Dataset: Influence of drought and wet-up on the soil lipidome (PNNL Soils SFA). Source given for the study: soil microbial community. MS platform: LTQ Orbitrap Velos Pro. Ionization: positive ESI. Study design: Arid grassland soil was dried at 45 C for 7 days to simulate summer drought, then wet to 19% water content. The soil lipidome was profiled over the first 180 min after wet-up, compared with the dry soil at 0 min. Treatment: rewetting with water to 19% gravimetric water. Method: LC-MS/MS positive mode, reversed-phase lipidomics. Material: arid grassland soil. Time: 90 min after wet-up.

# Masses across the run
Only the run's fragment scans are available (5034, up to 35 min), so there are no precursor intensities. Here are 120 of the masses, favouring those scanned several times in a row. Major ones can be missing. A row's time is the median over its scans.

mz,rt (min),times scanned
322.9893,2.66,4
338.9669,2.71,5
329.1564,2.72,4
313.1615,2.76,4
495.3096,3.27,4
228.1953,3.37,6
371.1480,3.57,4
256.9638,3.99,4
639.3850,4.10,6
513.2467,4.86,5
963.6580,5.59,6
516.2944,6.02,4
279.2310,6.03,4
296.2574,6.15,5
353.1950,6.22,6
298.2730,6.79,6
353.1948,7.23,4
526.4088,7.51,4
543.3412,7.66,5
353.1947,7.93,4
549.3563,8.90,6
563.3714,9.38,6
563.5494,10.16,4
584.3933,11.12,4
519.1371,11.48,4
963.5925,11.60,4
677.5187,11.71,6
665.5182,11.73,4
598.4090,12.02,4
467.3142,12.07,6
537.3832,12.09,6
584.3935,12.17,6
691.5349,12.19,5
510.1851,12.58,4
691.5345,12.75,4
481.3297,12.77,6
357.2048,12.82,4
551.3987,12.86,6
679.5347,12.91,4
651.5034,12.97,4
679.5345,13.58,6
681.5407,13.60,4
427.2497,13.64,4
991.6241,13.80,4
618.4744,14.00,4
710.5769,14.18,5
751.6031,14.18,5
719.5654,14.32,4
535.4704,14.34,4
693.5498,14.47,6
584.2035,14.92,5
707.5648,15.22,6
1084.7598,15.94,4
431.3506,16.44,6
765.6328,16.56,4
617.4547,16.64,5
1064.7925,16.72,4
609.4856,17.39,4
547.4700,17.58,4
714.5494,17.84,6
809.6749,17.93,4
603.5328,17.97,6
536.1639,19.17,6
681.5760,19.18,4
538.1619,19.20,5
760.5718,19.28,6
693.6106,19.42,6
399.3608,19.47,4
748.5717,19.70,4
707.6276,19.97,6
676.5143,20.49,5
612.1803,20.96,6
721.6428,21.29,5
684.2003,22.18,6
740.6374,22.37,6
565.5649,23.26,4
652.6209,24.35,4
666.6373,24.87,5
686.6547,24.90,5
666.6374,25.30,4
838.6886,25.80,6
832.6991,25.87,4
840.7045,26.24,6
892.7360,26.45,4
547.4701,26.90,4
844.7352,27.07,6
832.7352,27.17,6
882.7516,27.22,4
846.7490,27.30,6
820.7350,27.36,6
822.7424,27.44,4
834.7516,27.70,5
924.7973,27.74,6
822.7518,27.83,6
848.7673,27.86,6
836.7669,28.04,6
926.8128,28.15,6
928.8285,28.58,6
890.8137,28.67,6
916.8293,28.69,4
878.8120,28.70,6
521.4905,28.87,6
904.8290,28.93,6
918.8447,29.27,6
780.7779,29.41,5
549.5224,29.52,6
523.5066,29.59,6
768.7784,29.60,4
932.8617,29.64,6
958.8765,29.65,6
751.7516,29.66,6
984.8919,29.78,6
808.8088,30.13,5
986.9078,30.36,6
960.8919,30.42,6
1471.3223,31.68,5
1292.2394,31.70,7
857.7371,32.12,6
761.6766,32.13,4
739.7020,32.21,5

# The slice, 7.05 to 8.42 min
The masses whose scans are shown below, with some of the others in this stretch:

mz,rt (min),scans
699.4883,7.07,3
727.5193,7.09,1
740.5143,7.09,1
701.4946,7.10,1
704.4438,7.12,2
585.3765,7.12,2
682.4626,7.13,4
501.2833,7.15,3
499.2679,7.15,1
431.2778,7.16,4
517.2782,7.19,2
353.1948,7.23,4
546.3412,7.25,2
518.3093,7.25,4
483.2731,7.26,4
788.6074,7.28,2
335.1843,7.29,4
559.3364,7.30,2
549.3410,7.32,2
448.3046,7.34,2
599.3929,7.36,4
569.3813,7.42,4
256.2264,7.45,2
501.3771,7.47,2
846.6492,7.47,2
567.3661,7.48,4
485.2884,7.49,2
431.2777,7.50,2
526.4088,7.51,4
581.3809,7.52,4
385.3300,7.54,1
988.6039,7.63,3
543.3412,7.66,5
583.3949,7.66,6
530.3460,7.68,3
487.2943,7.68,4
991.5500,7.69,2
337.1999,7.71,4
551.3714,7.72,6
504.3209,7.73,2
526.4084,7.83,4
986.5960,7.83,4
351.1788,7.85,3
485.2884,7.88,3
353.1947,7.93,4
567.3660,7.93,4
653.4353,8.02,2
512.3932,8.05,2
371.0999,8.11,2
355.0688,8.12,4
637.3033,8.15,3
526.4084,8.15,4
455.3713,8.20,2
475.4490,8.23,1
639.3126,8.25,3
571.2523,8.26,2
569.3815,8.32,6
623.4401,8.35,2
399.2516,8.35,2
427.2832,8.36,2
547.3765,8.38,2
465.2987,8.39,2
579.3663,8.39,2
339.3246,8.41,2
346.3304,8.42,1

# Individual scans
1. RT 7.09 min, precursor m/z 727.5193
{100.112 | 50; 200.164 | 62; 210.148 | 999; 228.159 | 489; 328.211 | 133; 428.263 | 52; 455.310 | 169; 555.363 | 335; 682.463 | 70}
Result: Ion formula probably C38H71N4O9+. (p = 0.59).
Fragment ions:
  m/z 100.112 C6H14N+
  m/z 200.164 C11H22NO2+
  m/z 210.148 C12H20NO2+
  m/z 228.159 C12H22NO3+
  m/z 328.211 C17H30NO5+
  m/z 428.263 C22H38NO7+
  m/z 455.310 C24H43N2O6+
  m/z 555.363 C29H51N2O8+ loss of C9H20N2O
  m/z 682.463 C36H64N3O9+ loss of C2H7N

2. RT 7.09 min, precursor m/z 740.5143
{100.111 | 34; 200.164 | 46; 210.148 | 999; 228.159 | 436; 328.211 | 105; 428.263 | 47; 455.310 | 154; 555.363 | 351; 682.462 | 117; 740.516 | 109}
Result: Ion formula probably C38H70N5O9+. This ion alone may not settle the call. (p = 0.84).
Fragment ions:
  m/z 200.164 C11H22NO2+
  m/z 210.148 C12H20NO2+
  m/z 228.159 C12H22NO3+
  m/z 428.263 C22H38NO7+
  m/z 455.310 C24H43N2O6+
  m/z 555.363 C29H51N2O8+ loss of C9H19N3O
  m/z 682.462 C36H64N3O9+ loss of C2H6N2
  m/z 740.516 C38H70N5O9+ precursor

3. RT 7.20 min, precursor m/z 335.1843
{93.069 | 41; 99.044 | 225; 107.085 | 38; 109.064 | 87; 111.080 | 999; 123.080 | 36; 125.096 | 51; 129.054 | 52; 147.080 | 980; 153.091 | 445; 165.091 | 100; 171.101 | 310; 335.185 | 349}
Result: Ion formula probably C19H27O5+. (p = 0.52).
Fragment ions:
  m/z 93.069 C7H9+
  m/z 99.044 C5H7O2+
  m/z 109.064 C7H9O+
  m/z 111.080 C7H11O+
  m/z 125.096 C8H13O+
  m/z 129.054 C6H9O3+
  m/z 147.080 C10H11O+ loss of C9H16O4
  m/z 153.091 C9H13O2+ loss of C10H14O3
  m/z 165.091 C10H13O2+ loss of C9H14O3
  m/z 171.101 C9H15O3+ loss of C10H12O2
  m/z 335.185 C19H27O5+ precursor

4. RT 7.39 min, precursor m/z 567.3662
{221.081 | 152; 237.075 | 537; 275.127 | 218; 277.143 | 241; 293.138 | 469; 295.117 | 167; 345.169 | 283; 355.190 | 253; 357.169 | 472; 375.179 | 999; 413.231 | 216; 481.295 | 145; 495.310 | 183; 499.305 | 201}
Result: Ion C35H51O6+, likely [M+H]+ of C35H50O6; structure open. (p = 0.83).
Fragment ions:
  m/z 221.081 C12H13O4+
  m/z 237.075 C12H13O5+
  m/z 275.127 C16H19O4+
  m/z 277.143 C16H21O4+
  m/z 293.138 C16H21O5+
  m/z 295.117 C15H19O6+
  m/z 345.169 C20H25O5+
  m/z 355.190 C22H27O4+
  m/z 357.169 C21H25O5+
  m/z 375.179 C21H27O6+ loss of C14H24
  m/z 413.231 C25H33O5+ loss of C10H18O
  m/z 481.295 C30H41O5+ loss of C5H10O
  m/z 495.310 C31H43O5+ loss of C4H8O
  m/z 499.305 C30H43O6+ loss of C5H8

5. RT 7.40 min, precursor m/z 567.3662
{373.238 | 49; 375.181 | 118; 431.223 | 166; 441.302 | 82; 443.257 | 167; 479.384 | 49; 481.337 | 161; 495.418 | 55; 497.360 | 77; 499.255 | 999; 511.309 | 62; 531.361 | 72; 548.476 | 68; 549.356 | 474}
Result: Composition C35H51O6+; not identified further. This scan alone may not settle the call. Some main peaks are unassigned, so the spectrum may be mixed.

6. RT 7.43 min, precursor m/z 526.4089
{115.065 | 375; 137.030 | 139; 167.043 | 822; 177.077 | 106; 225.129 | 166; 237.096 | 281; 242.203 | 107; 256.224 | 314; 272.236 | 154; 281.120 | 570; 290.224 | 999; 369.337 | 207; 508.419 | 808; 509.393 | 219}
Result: Ion formula probably C30H56NO6+. This scan alone may not settle the call.

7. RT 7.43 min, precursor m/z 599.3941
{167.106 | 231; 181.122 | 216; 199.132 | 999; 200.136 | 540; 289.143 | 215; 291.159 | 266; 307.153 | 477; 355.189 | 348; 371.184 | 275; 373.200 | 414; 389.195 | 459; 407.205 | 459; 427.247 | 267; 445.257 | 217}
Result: Ion formula probably C32H56NO9+. What was isolated is the M+1 isotope of that ion.

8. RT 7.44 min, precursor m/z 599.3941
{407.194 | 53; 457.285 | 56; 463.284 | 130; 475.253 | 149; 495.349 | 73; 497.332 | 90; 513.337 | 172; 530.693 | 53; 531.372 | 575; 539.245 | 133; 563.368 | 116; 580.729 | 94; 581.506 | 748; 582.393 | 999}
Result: Ion formula probably C36H55O7+. This scan alone may not settle the call.

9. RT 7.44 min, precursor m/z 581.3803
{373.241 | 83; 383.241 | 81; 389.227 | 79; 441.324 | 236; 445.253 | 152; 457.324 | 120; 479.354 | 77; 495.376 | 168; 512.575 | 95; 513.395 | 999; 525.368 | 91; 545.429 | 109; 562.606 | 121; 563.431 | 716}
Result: Ion formula probably C36H53O6+. This scan alone may not settle the call. Some main peaks are unassigned, so the spectrum may be mixed.

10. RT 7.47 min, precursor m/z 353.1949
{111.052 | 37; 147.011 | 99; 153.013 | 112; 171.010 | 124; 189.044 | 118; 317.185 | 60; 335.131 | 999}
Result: Composition C19H29O6+; not identified further. This scan alone may not settle the call. Some main peaks are unassigned, so the spectrum may be mixed.

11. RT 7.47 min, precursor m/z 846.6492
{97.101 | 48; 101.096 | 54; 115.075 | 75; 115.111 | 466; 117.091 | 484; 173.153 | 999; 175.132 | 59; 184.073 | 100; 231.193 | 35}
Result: Ion C43H92NO14+, likely [M+NH4]+ of C43H88O14; structure open. (p = 0.83). Likely class: Organooxygen compounds.
Fragment ions:
  m/z 97.101 C7H13+
  m/z 101.096 C6H13O+
  m/z 115.075 C6H11O2+
  m/z 115.111 C7H15O+
  m/z 117.091 C6H13O2+
  m/z 173.153 C10H21O2+
  m/z 175.132 C9H19O3+
Candidates for C43H88O14 [M+NH4]+, with the chance of each:
  CCCCOCC(C)OCC(C)OCC(C)OCC(C)OCC(C)OCC(C)OCC(C)OCC(C)OCC(C)OCC(C)OCC(C)OCC(C)OCC(C)O (in silico): 0.17
  CCCCOC(C)COC(C)COC(C)COC(C)COC(C)COC(C)COC(C)COC(C)COC(C)COC(C)COC(C)COC(C)COC(C)CO: 0.09
  none of these: 0.74

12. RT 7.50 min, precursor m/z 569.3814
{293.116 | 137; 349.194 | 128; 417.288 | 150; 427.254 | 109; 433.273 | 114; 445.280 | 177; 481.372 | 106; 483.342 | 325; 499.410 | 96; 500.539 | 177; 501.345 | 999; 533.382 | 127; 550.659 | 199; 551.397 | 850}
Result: Composition C35H53O6+; not identified further. This scan alone may not settle the call. Some main peaks are unassigned, so the spectrum may be mixed.

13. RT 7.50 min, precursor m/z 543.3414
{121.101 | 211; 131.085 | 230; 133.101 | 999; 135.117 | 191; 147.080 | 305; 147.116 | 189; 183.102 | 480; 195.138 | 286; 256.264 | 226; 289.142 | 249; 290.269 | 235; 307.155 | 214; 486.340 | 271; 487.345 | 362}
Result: Ion formula probably C31H47N2O6+. This scan alone may not settle the call. (p = 0.77).
Fragment ions:
  m/z 121.101 C9H13+
  m/z 131.085 C10H11+
  m/z 133.101 C10H13+
  m/z 135.117 C10H15+
  m/z 147.080 C10H11O+
  m/z 147.116 C11H15+
  m/z 183.102 C10H15O3+
  m/z 195.138 C12H19O2+
  m/z 256.264 C16H34NO+
  m/z 289.142 C17H21O4+
  m/z 290.269 C16H36NO3+
  m/z 307.155 C20H21NO2+•

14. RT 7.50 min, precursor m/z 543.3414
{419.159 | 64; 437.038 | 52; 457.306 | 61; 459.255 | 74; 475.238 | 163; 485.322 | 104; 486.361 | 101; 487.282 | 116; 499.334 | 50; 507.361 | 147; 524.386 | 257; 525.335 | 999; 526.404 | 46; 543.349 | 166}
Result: Ion formula probably C31H47N2O6+. This scan alone may not settle the call.

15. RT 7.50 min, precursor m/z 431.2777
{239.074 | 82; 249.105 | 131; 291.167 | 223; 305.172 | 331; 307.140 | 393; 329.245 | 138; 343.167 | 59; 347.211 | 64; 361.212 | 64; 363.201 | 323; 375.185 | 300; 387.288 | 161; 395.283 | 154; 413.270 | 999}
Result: Ion formula probably C26H39O5+.

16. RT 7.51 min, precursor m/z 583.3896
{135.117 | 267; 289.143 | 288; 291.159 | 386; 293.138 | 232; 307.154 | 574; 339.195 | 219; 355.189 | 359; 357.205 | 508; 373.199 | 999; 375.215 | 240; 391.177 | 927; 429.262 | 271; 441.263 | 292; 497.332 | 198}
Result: Small ions: 135.117 C10H15+.

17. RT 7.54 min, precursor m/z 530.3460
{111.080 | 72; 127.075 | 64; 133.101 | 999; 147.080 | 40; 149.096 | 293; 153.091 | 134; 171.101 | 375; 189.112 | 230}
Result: Ion C31H48NO6+, likely [M+NH4]+ of C31H44O6; structure open. (p = 0.86).
Fragment ions:
  m/z 111.080 C7H11O+
  m/z 127.075 C7H11O2+
  m/z 133.101 C10H13+
  m/z 147.080 C10H11O+
  m/z 149.096 C10H13O+
  m/z 153.091 C9H13O2+
  m/z 171.101 C9H15O3+
  m/z 189.112 C9H17O4+

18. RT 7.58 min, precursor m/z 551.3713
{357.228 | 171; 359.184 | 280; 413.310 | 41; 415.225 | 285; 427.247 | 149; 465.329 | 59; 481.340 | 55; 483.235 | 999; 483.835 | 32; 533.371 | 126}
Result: Ion formula probably C35H51O5+. This scan alone may not settle the call. Some main peaks are unassigned, so the spectrum may be mixed.

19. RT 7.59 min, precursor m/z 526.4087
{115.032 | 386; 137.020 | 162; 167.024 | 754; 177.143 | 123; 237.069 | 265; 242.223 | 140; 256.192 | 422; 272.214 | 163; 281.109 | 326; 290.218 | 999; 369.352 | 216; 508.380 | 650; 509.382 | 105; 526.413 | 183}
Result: Ion formula probably C30H56NO6+. This scan alone may not settle the call. Some main peaks are unassigned, so the spectrum may be mixed.

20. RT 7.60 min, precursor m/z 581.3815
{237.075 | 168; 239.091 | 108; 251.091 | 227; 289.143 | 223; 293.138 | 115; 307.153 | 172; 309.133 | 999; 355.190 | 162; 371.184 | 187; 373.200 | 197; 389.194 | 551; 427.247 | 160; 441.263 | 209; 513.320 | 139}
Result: Ion formula probably C36H53O6+. (p = 0.58).
Fragment ions:
  m/z 237.075 C12H13O5+
  m/z 239.091 C12H15O5+
  m/z 251.091 C13H15O5+
  m/z 289.143 C17H21O4+
  m/z 293.138 C16H21O5+
  m/z 307.153 C17H23O5+
  m/z 309.133 C16H21O6+
  m/z 355.190 C22H27O4+
  m/z 371.184 C22H27O5+
  m/z 373.200 C22H29O5+
  m/z 389.194 C22H29O6+ loss of C14H24
  m/z 427.247 C26H35O5+ loss of C10H18O
  m/z 441.263 C27H37O5+ loss of C9H16O
  m/z 513.320 C31H45O6+ loss of C5H8

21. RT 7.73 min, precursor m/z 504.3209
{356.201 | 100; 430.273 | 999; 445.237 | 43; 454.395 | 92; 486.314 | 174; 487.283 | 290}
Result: Formula candidates: C31H42N3O3+, score 0.11.

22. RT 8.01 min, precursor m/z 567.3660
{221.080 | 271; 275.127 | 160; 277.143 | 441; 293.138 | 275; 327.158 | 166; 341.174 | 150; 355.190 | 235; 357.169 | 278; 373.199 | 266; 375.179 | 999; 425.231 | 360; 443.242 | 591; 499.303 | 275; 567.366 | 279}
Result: Composition C35H51O6+; not identified further. (p = 0.96).
Fragment ions:
  m/z 221.080 C12H13O4+
  m/z 275.127 C16H19O4+
  m/z 277.143 C16H21O4+
  m/z 293.138 C16H21O5+
  m/z 327.158 C20H23O4+
  m/z 341.174 C21H25O4+
  m/z 355.190 C22H27O4+
  m/z 357.169 C21H25O5+
  m/z 373.199 C22H29O5+ loss of C13H22O
  m/z 375.179 C21H27O6+ loss of C14H24
  m/z 425.231 C26H33O5+ loss of C9H18O
  m/z 443.242 C26H35O6+ loss of C9H16
  m/z 499.303 C30H43O6+ loss of C5H8
  m/z 567.366 C35H51O6+ precursor

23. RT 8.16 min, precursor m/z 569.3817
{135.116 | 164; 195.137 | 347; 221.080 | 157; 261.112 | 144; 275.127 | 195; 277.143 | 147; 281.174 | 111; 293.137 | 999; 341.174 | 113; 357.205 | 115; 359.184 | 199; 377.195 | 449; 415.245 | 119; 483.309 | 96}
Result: Ion C35H53O6+, likely [M+H]+ of C35H52O6; structure open. (p = 0.91).
Fragment ions:
  m/z 135.116 C10H15+
  m/z 195.137 C12H19O2+
  m/z 221.080 C12H13O4+
  m/z 261.112 C15H17O4+
  m/z 275.127 C16H19O4+
  m/z 277.143 C16H21O4+
  m/z 281.174 C16H25O4+
  m/z 293.137 C16H21O5+
  m/z 341.174 C21H25O4+
  m/z 357.205 C22H29O4+
  m/z 359.184 C21H27O5+
  m/z 377.195 C21H29O6+ loss of C14H24
  m/z 415.245 C25H35O5+ loss of C10H18O
  m/z 483.309 C30H43O5+ loss of C5H10O

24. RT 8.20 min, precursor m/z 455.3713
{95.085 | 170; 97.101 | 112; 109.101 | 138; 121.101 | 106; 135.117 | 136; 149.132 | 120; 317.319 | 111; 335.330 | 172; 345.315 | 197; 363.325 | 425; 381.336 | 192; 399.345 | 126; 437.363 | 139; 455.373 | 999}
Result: Ion formula probably C27H51O5+. (p = 0.86).
Fragment ions:
  m/z 95.085 C7H11+
  m/z 97.101 C7H13+
  m/z 109.101 C8H13+
  m/z 121.101 C9H13+
  m/z 135.117 C10H15+
  m/z 149.132 C11H17+
  m/z 317.319 C23H41+ loss of C4H10O5
  m/z 335.330 C23H43O+ loss of C4H8O4
  m/z 345.315 C24H41O+
  m/z 363.325 C24H43O2+ loss of C3H8O3
  m/z 381.336 C24H45O3+ loss of C3H6O2
  m/z 399.345 C24H47O4+ loss of C3H4O
  m/z 437.363 C27H49O4+ loss of H2O
  m/z 455.373 C27H51O5+ precursor

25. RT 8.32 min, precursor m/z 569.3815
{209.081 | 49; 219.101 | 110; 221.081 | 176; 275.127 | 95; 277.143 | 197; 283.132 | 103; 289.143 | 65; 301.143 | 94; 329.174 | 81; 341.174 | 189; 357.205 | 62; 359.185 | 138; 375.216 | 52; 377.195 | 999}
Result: Ion C35H53O6+, likely [M+H]+ of C35H52O6; structure open. (p = 0.97).
Fragment ions:
  m/z 209.081 C11H13O4+
  m/z 219.101 C13H15O3+
  m/z 221.081 C12H13O4+
  m/z 275.127 C16H19O4+
  m/z 277.143 C16H21O4+
  m/z 283.132 C18H19O3+
  m/z 289.143 C17H21O4+
  m/z 301.143 C18H21O4+
  m/z 329.174 C20H25O4+
  m/z 341.174 C21H25O4+
  m/z 357.205 C22H29O4+
  m/z 359.185 C21H27O5+
  m/z 375.216 C22H31O5+ loss of C13H22O
  m/z 377.195 C21H29O6+ loss of C14H24

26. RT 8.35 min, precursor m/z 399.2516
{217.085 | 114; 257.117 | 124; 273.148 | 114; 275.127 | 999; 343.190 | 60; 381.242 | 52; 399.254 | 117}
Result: Composition C25H35O4+; not identified further. (p = 1.00).
Fragment ions:
  m/z 217.085 C13H13O3+ loss of C12H22O
  m/z 257.117 C16H17O3+ loss of C9H18O
  m/z 273.148 C17H21O3+ loss of C8H14O
  m/z 275.127 C16H19O4+ loss of C9H16
  m/z 343.190 C21H27O4+ loss of C4H8
  m/z 381.242 C25H33O3+ loss of H2O
  m/z 399.254 C25H35O4+ precursor

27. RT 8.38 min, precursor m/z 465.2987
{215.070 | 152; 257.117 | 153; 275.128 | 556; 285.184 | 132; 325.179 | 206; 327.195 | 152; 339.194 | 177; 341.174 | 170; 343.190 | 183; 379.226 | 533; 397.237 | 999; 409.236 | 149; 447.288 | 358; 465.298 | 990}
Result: Ion formula probably C30H41O4+. (p = 0.78).
Fragment ions:
  m/z 215.070 C13H11O3+
  m/z 257.117 C16H17O3+
  m/z 275.128 C16H19O4+ loss of C14H22
  m/z 285.184 C19H25O2+ loss of C11H16O2
  m/z 325.179 C21H25O3+ loss of C9H16O
  m/z 327.195 C21H27O3+ loss of C9H14O
  m/z 339.194 C22H27O3+ loss of C8H14O
  m/z 341.174 C21H25O4+ loss of C9H16
  m/z 343.190 C21H27O4+ loss of C9H14
  m/z 379.226 C25H31O3+ loss of C5H10O
  m/z 397.237 C25H33O4+ loss of C5H8
  m/z 409.236 C26H33O4+ loss of C4H8
  m/z 447.288 C30H39O3+ loss of H2O
  m/z 465.298 C30H41O4+ precursor

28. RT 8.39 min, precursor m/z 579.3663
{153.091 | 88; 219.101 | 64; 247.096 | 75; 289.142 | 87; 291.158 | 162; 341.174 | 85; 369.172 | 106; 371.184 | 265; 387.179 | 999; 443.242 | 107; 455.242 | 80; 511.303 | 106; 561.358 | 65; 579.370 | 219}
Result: Ion formula probably C36H51O6+. (p = 0.88).
Fragment ions:
  m/z 153.091 C9H13O2+
  m/z 219.101 C13H15O3+
  m/z 247.096 C14H15O4+
  m/z 289.142 C17H21O4+
  m/z 291.158 C17H23O4+
  m/z 341.174 C21H25O4+
  m/z 371.184 C22H27O5+
  m/z 387.179 C22H27O6+ loss of C14H24
  m/z 443.242 C26H35O6+ loss of C10H16
  m/z 455.242 C27H35O6+ loss of C9H16
  m/z 511.303 C31H43O6+ loss of C5H8
  m/z 561.358 C36H49O5+ loss of H2O
  m/z 579.370 C36H51O6+ precursor

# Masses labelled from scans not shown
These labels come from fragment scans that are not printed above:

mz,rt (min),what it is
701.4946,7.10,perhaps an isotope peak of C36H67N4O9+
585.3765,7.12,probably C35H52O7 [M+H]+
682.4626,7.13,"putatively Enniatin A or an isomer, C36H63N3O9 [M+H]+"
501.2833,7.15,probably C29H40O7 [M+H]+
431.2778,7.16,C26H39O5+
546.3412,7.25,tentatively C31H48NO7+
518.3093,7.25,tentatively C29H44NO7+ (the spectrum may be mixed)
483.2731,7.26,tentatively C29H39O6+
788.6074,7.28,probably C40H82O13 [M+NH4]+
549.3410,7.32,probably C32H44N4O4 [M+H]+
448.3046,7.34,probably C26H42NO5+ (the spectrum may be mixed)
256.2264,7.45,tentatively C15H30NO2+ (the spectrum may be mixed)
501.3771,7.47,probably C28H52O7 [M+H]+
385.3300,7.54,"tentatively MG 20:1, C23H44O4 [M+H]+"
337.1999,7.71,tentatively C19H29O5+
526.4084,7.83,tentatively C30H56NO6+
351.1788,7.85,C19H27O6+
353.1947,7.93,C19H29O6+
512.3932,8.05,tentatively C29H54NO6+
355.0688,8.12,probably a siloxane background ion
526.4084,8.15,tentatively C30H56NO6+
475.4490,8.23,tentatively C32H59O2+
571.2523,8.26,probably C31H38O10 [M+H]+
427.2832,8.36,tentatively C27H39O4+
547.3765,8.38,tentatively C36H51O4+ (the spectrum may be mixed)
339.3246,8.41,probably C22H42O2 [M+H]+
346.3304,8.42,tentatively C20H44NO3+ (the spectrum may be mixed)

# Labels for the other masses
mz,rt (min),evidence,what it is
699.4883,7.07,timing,probably [M+NH4]+ of the molecule that gives 682.4626 (putatively Enniatin A or an isomer)
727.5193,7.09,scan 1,tentatively C38H71N4O9+
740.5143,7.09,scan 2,tentatively C38H70N5O9+
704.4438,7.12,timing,probably [M+Na]+ of the molecule that gives 682.4626 (putatively Enniatin A or an isomer)
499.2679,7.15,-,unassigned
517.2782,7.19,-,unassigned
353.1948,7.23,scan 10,probably C19H29O6+ (the spectrum may be mixed)
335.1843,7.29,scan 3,tentatively C19H27O5+
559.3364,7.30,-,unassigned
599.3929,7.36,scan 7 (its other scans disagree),perhaps an isotope peak of C32H56NO9+
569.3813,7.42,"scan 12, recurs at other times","probably C35H53O6+ (the spectrum may be mixed) (perhaps background, or a peak's tail)"
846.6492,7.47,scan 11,probably C43H88O14 [M+NH4]+
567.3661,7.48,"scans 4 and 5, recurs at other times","probably C35H50O6 [M+H]+ (perhaps background, or a peak's tail)"
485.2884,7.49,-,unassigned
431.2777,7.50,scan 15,tentatively C26H39O5+
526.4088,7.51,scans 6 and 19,tentatively C30H56NO6+
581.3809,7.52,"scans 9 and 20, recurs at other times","tentatively C36H53O6+ (the spectrum may be mixed) (perhaps background, or a peak's tail)"
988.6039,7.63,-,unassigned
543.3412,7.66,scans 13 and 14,tentatively C31H47N2O6+
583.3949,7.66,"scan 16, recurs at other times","unassigned (perhaps background, or a peak's tail)"
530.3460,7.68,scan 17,probably C31H44O6 [M+NH4]+
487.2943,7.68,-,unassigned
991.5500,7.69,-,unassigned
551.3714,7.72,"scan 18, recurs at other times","tentatively C35H51O5+ (the spectrum may be mixed) (perhaps background, or a peak's tail)"
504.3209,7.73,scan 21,unassigned
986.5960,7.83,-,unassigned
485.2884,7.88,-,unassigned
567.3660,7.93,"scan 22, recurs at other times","C35H51O6+ (perhaps background, or a peak's tail)"
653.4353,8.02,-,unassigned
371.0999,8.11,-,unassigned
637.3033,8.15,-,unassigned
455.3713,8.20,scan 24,tentatively C27H51O5+
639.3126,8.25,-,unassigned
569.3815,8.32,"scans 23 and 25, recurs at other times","probably C35H52O6 [M+H]+ (perhaps background, or a peak's tail)"
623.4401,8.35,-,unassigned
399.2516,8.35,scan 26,C25H35O4+
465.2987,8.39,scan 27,tentatively C30H41O4+
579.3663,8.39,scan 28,tentatively C36H51O6+

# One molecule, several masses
- At 7.13 min, 3 masses probably come from one molecule, putatively Enniatin A or an isomer (C36H63N3O9): 682.4626 [M+H]+, 704.4438 [M+Na]+ and 699.4883 [M+NH4]+.